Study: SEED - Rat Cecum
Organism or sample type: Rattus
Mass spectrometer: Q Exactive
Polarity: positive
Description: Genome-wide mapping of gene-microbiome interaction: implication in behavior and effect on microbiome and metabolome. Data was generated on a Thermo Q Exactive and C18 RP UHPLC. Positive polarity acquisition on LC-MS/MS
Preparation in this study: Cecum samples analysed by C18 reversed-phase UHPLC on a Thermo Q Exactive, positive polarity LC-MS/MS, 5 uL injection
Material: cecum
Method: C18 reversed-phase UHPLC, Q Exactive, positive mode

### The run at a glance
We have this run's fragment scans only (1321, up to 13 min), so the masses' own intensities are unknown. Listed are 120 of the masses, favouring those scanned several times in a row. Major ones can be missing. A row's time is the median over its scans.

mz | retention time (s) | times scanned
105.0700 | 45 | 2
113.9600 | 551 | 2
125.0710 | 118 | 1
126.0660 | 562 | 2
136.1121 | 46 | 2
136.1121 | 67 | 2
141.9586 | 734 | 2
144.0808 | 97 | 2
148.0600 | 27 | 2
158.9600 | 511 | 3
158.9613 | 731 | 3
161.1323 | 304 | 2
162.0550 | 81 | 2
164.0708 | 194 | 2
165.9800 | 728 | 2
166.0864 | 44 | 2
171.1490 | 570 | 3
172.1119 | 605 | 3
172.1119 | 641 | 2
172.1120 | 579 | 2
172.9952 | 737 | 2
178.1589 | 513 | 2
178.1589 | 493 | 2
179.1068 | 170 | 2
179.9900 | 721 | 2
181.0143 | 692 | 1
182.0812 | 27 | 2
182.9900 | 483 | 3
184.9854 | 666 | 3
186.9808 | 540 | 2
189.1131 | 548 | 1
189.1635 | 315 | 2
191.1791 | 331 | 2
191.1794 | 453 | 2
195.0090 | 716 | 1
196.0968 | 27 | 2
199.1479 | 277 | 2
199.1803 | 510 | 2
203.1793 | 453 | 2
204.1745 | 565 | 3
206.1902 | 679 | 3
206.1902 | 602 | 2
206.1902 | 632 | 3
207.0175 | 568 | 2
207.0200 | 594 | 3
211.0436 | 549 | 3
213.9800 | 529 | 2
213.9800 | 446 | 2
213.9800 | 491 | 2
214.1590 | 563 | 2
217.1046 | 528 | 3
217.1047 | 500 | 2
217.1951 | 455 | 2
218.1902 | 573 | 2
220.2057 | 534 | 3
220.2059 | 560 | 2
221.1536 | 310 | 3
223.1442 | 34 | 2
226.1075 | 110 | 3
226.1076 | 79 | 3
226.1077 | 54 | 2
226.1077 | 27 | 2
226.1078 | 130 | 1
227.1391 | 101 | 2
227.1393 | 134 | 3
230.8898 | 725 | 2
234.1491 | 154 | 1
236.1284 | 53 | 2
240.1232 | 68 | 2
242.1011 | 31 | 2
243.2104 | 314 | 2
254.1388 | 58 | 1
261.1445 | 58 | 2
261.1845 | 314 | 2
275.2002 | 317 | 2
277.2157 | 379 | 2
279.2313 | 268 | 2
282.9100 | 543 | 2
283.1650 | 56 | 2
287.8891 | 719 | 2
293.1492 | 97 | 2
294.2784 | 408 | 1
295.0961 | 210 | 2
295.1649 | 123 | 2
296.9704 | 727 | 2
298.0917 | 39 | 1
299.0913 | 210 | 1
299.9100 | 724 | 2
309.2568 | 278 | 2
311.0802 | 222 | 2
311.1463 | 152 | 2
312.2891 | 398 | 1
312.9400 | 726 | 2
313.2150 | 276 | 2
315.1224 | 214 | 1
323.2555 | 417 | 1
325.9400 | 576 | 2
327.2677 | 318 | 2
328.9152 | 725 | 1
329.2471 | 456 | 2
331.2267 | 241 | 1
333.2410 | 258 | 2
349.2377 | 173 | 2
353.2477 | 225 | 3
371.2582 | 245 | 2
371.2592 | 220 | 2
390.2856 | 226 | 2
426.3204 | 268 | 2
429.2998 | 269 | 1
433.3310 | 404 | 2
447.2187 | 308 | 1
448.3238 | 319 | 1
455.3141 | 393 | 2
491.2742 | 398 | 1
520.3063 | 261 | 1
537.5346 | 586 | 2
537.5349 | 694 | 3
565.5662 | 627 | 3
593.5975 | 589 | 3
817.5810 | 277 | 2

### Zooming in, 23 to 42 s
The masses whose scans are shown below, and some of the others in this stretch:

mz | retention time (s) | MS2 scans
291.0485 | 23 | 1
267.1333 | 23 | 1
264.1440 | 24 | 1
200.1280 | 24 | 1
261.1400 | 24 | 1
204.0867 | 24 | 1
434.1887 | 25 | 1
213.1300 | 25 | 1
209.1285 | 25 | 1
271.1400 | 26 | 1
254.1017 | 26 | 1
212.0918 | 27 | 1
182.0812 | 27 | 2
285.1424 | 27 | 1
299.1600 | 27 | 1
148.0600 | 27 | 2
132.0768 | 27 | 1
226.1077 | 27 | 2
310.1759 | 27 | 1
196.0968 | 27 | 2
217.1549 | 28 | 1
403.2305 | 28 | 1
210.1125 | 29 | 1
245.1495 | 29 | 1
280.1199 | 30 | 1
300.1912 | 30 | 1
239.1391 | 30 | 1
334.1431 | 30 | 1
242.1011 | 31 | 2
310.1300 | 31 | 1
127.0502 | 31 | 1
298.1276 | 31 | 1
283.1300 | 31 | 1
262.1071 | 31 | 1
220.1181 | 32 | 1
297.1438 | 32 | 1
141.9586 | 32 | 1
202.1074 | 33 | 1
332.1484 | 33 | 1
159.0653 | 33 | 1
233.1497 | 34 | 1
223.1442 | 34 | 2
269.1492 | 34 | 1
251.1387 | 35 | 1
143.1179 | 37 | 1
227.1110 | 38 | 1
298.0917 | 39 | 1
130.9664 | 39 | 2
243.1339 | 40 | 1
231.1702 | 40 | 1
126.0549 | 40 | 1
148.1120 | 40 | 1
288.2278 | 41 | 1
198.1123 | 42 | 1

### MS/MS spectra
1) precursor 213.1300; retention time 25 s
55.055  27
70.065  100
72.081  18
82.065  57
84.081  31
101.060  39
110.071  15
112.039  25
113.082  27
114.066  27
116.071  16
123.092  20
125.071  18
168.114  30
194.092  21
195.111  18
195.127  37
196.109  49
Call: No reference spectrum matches. No confident formula. By mass alone: 55.055 C4H7+.

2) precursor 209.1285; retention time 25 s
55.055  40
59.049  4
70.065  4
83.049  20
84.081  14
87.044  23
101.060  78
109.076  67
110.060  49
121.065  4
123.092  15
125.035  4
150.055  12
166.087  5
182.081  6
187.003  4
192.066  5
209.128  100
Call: Peaks explained: 110.060 C6H8NO+, 109.076 C6H9N2+, 101.060 C5H9O2+, 87.044 C4H7O2+, 83.049 C5H7O+, 55.055 C4H7+. Ion formula probably C11H17N2O2+.

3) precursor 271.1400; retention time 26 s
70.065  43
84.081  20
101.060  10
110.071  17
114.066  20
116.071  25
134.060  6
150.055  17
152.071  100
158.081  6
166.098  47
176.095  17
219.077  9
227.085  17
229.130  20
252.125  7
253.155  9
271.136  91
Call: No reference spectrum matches. Formula candidates: C11H19N4O4+ 0.50. If right, neutral C11H18N4O4, [M+H]+. Under C11H19N4O4+: assigned product ions: 166.098 C8H12N3O+, 152.071 C8H10NO2+, 70.065 C4H8N+. Mass differences fit C2H2O to 229.130.

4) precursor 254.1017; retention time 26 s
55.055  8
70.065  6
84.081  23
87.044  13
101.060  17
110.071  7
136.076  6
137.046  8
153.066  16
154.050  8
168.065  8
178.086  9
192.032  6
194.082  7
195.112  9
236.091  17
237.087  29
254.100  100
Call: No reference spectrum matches. No confident formula. Mass differences fit H2O to 236.091, C2H4O2 to 194.082. By mass alone: 168.065 C8H10NO3+, 154.050 C7H8NO3+, 101.060 C5H9O2+, 87.044 C4H7O2+, 84.081 C5H10N+.

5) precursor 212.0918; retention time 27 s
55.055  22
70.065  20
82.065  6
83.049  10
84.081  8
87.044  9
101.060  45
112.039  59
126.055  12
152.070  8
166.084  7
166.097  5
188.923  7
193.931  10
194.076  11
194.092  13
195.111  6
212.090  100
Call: Fragments: 112.039 C5H6NO2+, 101.060 C5H9O2+. C10H14NO4+; most likely C10H13NO4 as [M+H]+. No structure assigned.

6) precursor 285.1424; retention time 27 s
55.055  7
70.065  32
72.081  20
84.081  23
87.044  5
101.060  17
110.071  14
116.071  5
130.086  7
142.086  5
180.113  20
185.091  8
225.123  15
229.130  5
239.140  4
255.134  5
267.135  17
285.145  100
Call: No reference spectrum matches. No confident formula. By mass alone: 110.071 C5H8N3+, 101.060 C5H9O2+, 84.081 C5H10N+, 72.081 C4H10N+, 70.065 C4H8N+.

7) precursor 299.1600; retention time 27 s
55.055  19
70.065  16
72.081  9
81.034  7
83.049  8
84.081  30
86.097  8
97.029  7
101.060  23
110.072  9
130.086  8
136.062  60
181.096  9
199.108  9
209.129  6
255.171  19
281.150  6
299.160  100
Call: Ion formula probably C14H23N2O5+. Likely class: Carboxylic acids and derivatives.

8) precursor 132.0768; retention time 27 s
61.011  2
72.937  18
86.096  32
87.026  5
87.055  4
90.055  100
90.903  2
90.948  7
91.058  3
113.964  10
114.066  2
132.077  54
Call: [M+H]+ of C4H9N3O2, probably Creatine, CN(CC(=O)O)C(=N)N. Likely class: Carboxylic acids and derivatives.
Chance of each structure for C4H9N3O2 [M+H]+:
- Creatine, CN(CC(=O)O)C(=N)N (0.87)
- other (0.13)

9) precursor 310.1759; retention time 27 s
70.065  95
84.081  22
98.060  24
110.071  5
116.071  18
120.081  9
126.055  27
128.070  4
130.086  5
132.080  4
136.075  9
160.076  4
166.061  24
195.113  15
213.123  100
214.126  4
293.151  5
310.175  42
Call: Likely Pro-Pro-Pro, O=C(O)C1CCCN1C(=O)C1CCCN1C(=O)C1CCCN1 or a close isomer (C15H23N3O4, [M+H]+). Likely class: Polypeptides.

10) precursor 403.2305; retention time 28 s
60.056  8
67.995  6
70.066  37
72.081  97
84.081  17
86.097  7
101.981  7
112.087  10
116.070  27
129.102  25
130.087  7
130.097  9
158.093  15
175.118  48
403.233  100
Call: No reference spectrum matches. No confident formula. By mass alone: 129.102 C6H13N2O+, 116.070 C5H10NO2+, 84.081 C5H10N+, 72.081 C4H10N+, 70.066 C4H8N+.

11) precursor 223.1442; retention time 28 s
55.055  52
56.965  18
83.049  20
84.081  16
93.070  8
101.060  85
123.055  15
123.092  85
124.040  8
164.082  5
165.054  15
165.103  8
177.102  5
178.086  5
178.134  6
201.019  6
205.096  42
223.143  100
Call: Assigned ions: 123.092 C7H11N2+, 101.060 C5H9O2+. Ion formula probably C12H19N2O2+.

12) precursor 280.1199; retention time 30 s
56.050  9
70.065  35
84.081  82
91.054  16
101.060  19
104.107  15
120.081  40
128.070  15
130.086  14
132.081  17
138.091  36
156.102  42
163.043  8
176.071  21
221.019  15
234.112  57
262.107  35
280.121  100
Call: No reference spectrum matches. No confident formula. By mass alone: 156.102 C8H14NO2+, 138.091 C8H12NO+, 120.081 C8H10N+, 84.081 C5H10N+, 70.065 C4H8N+.

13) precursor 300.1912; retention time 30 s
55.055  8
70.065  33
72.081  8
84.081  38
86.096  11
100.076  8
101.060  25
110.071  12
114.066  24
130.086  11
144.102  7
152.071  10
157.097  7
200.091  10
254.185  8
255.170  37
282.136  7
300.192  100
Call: Ion formula probably C14H26N3O4+. This ion alone may not settle the call.

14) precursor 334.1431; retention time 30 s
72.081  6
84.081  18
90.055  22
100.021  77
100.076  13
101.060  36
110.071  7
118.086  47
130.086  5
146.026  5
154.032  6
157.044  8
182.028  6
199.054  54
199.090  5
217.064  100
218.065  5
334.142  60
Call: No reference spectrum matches. Formula candidates: C13H24N3O5S+ 0.24. By mass alone: 118.086 C5H12NO2+, 101.060 C5H9O2+, 100.076 C5H10NO+, 90.055 C3H8NO2+, 84.081 C5H10N+.

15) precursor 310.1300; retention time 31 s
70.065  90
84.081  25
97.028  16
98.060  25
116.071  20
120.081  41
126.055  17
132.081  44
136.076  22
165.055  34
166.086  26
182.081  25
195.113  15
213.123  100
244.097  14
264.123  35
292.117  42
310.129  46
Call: Assigned ions: 132.081 C9H10N+, 70.065 C4H8N+. Ion formula probably C15H20NO6+.

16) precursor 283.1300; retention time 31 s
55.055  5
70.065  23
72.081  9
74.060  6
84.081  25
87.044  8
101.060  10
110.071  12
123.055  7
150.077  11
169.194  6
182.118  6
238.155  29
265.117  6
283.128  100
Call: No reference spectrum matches. No confident formula. By mass alone: 150.077 C6H8N5+, 110.071 C5H8N3+, 101.060 C5H9O2+, 84.081 C5H10N+, 70.065 C4H8N+.

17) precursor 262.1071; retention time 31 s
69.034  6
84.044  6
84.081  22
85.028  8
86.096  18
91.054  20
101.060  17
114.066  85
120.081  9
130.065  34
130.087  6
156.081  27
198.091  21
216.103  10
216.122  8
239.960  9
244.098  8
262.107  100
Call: Assigned ions: 198.091 C13H12NO+, 156.081 C11H10N+, 130.065 C9H8N+, 101.060 C5H9O2+, 91.054 C7H7+, 84.081 C5H10N+. Ion formula probably C14H16NO4+.
Chance of each structure for C14H15NO4 [M+H]+:
- CC(=O)C=CC(=O)NC(Cc1ccccc1)C(=O)O (in silico) (0.12)
- other (0.88)

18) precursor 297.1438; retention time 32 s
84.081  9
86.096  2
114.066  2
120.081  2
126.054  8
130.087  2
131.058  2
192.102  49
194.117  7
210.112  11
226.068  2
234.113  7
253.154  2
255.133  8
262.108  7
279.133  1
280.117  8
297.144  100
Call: C14H21N2O5+; most likely C14H20N2O5 as [M+H]+. No structure assigned. Likely class: Carboxylic acids and derivatives. This scan alone may not settle the call.
Chance of each structure for C14H20N2O5 [M+H]+:
- CC(=O)NC(CCCCn1cc(O)c(=O)cc1C)C(=O)O (in silico) (0.07)
- CC(=O)NC(CCCCn1ccc(=O)c(O)c1C)C(=O)O (in silico) (0.05)
- CC(=O)NC(CCCCNCC(=O)c1ccco1)C(=O)O (in silico) (0.04)
- other (0.84)

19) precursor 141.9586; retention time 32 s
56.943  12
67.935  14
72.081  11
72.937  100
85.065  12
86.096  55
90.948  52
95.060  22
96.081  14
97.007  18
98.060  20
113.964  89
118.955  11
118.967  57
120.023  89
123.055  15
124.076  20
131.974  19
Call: Reads as inorganic or metal-containing ion.

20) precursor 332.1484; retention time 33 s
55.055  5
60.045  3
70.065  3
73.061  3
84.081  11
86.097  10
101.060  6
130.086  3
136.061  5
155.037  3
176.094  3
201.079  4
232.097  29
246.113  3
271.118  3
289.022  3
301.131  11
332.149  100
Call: Ion formula probably C18H22NO5+. This scan alone may not settle the call.
Chance of each structure for C18H21NO5 [M+H]+:
- Undulatine, COc1c2c(cc3c1OCO3)C13CCN(C2)C1CC(OC)C1OC13 (0.24)
- other (0.76)

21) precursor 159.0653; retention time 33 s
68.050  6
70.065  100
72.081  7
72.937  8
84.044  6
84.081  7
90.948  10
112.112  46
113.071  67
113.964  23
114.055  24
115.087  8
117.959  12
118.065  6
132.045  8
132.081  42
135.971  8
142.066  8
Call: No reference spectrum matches. No confident formula. By mass alone: 114.055 C5H8NO2+, 113.071 C5H9N2O+, 84.044 C4H6NO+, 68.050 C4H6N+.

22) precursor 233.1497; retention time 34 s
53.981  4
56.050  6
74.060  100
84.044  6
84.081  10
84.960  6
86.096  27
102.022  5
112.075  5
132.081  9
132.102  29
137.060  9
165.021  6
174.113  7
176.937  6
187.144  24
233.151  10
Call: Fragment formulas: 132.102 C6H14NO2+, 86.096 C5H12N+, 74.060 C3H8NO+. C10H21N2O4+; most likely C10H20N2O4 as [M+H]+. No structure assigned.

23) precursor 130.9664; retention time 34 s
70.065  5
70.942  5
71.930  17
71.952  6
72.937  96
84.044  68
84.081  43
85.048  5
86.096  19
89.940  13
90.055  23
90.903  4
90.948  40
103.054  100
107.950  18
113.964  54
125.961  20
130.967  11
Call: Probably not a sample metabolite as such: iron adduct ion, FeC2H5NO2+.

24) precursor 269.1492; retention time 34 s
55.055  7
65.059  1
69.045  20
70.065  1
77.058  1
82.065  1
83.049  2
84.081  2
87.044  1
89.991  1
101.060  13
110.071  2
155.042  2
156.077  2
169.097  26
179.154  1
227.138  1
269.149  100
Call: Ion formula probably C13H21N2O4+. This ion alone may not settle the call.

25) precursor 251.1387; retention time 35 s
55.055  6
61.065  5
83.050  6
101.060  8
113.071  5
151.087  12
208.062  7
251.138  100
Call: Fragments: 151.087 C8H11N2O+, 101.060 C5H9O2+, 83.050 C5H7O+, 55.055 C4H7+. Ion formula probably C13H19N2O3+.
Chance of each structure for C13H18N2O3 [M+H]+:
- Bohemamine D, CC(C)=CC(=O)NC1=CC(=O)C2(O)CCC(C)N12 (0.16)
- 4-(4-acetamidoanilino)pentanoic acid, CC(=O)Nc1ccc(NC(C)CCC(=O)O)cc1 (0.08)
- 4-(3-acetamidoanilino)pentanoic acid, CC(=O)Nc1cccc(NC(C)CCC(=O)O)c1 (0.05)
- other (0.71)

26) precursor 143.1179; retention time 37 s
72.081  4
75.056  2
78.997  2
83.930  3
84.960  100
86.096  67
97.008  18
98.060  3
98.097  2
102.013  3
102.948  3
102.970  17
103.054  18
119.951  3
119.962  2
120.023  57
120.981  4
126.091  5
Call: Fragment formulas: 126.091 C7H12NO+, 86.096 C5H12N+. C7H15N2O+; most likely C7H14N2O as [M+H]+. No structure assigned. Some main peaks are unassigned, so the spectrum may be mixed.

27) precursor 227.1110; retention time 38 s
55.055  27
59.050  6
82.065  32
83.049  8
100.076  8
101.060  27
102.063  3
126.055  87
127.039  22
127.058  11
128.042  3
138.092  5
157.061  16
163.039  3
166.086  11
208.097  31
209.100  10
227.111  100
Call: Ion formula C11H16NO4+; adduct and structure open. The selected precursor is its M+1 isotope peak.

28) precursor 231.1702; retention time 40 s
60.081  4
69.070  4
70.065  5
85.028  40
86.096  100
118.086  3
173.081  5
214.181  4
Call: C11H23N2O3+; most likely C11H22N2O3 as [M+H]+. No structure assigned. Likely class: Carboxylic acids and derivatives.
Chance of each structure for C11H22N2O3 [M+H]+:
- H-Ile-Val-OH, CCC(C)C(N)C(=O)NC(C(=O)O)C(C)C (0.11)
- Leucylvaline, CC(C)CC(N)C(=O)NC(C(=O)O)C(C)C (0.05)
- other (0.84)

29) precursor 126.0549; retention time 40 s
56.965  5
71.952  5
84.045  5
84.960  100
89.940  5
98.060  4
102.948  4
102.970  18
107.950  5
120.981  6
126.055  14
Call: Ion formula C6H8NO2+; adduct and structure open. This scan alone may not settle the call. Some main peaks are unassigned, so the spectrum may be mixed.

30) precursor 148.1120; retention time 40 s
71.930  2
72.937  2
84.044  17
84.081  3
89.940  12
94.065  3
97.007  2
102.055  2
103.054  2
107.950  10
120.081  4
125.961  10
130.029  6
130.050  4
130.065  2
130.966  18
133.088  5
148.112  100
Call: Ion formula C10H14N+; adduct and structure open. This ion alone may not settle the call.

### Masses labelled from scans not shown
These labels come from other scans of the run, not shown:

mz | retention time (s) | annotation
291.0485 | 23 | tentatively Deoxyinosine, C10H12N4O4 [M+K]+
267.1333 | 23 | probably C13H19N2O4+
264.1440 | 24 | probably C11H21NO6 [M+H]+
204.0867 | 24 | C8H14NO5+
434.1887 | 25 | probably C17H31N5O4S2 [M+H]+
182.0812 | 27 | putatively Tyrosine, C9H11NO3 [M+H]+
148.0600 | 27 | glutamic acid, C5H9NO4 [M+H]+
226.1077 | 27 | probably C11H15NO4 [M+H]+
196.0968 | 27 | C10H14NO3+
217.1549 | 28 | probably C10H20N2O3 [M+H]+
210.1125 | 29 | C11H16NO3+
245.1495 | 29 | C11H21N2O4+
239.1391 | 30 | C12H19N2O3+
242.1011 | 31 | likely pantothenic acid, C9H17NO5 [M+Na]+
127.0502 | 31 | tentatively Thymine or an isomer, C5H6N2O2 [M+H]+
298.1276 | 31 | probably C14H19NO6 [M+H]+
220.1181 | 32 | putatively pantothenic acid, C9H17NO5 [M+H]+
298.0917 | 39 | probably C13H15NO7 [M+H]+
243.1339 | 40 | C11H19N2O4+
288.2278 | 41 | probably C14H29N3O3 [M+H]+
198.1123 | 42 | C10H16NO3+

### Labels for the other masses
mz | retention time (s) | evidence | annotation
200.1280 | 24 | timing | probably [M+H-NH3]+ of the molecule that gives 217.1549 (C10H20N2O3)
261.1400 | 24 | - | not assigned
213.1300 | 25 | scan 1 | not assigned
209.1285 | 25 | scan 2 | tentatively C11H17N2O2+
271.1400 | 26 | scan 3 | not assigned
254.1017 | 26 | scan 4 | not assigned
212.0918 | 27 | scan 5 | probably C10H13NO4 [M+H]+
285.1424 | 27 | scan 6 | not assigned
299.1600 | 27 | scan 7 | tentatively C14H23N2O5+
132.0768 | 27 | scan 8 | likely Creatine, C4H9N3O2 [M+H]+
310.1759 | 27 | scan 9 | likely Pro-Pro-Pro or an isomer, C15H23N3O4 [M+H]+
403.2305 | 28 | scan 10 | not assigned
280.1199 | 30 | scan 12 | not assigned
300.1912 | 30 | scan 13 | tentatively C14H26N3O4+
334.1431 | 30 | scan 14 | not assigned
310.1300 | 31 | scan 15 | tentatively C15H20NO6+
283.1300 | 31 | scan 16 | not assigned
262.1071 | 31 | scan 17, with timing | probably [M+H-2H2O]+ of the molecule that gives 298.1276 (C14H19NO6)
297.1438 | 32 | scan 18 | probably C14H20N2O5 [M+H]+
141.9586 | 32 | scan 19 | probably an inorganic or metal-containing ion
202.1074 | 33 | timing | probably [M+H-H2O]+ of the molecule that gives 220.1181 (putatively pantothenic acid)
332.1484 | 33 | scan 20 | tentatively C18H22NO5+
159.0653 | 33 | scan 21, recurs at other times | not assigned (perhaps background, or a peak's tail)
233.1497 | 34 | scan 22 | probably C10H20N2O4 [M+H]+
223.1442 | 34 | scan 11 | tentatively C12H19N2O2+
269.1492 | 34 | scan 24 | tentatively C13H21N2O4+
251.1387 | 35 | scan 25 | tentatively C13H19N2O3+
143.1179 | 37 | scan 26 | probably C7H14N2O [M+H]+ (the spectrum may be mixed)
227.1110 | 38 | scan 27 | perhaps an isotope peak of C11H16NO4+
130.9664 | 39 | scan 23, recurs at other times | probably an iron adduct ion (perhaps background, or a peak's tail)
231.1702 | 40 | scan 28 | probably C11H22N2O3 [M+H]+
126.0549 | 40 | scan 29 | probably C6H8NO2+ (the spectrum may be mixed)
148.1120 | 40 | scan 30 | probably C10H14N+

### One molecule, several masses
- At 28 s, 2 masses probably come from one molecule, C10H20N2O3: 217.1549 [M+H]+ and 200.1280 [M+H-NH3]+.
- At 31 s, 2 masses probably come from one molecule, C14H19NO6: 298.1276 [M+H]+ and 262.1071 [M+H-2H2O]+.
- At 32 s, 2 masses probably come from one molecule, putatively pantothenic acid (C9H17NO5): 220.1181 [M+H]+ and 202.1074 [M+H-H2O]+.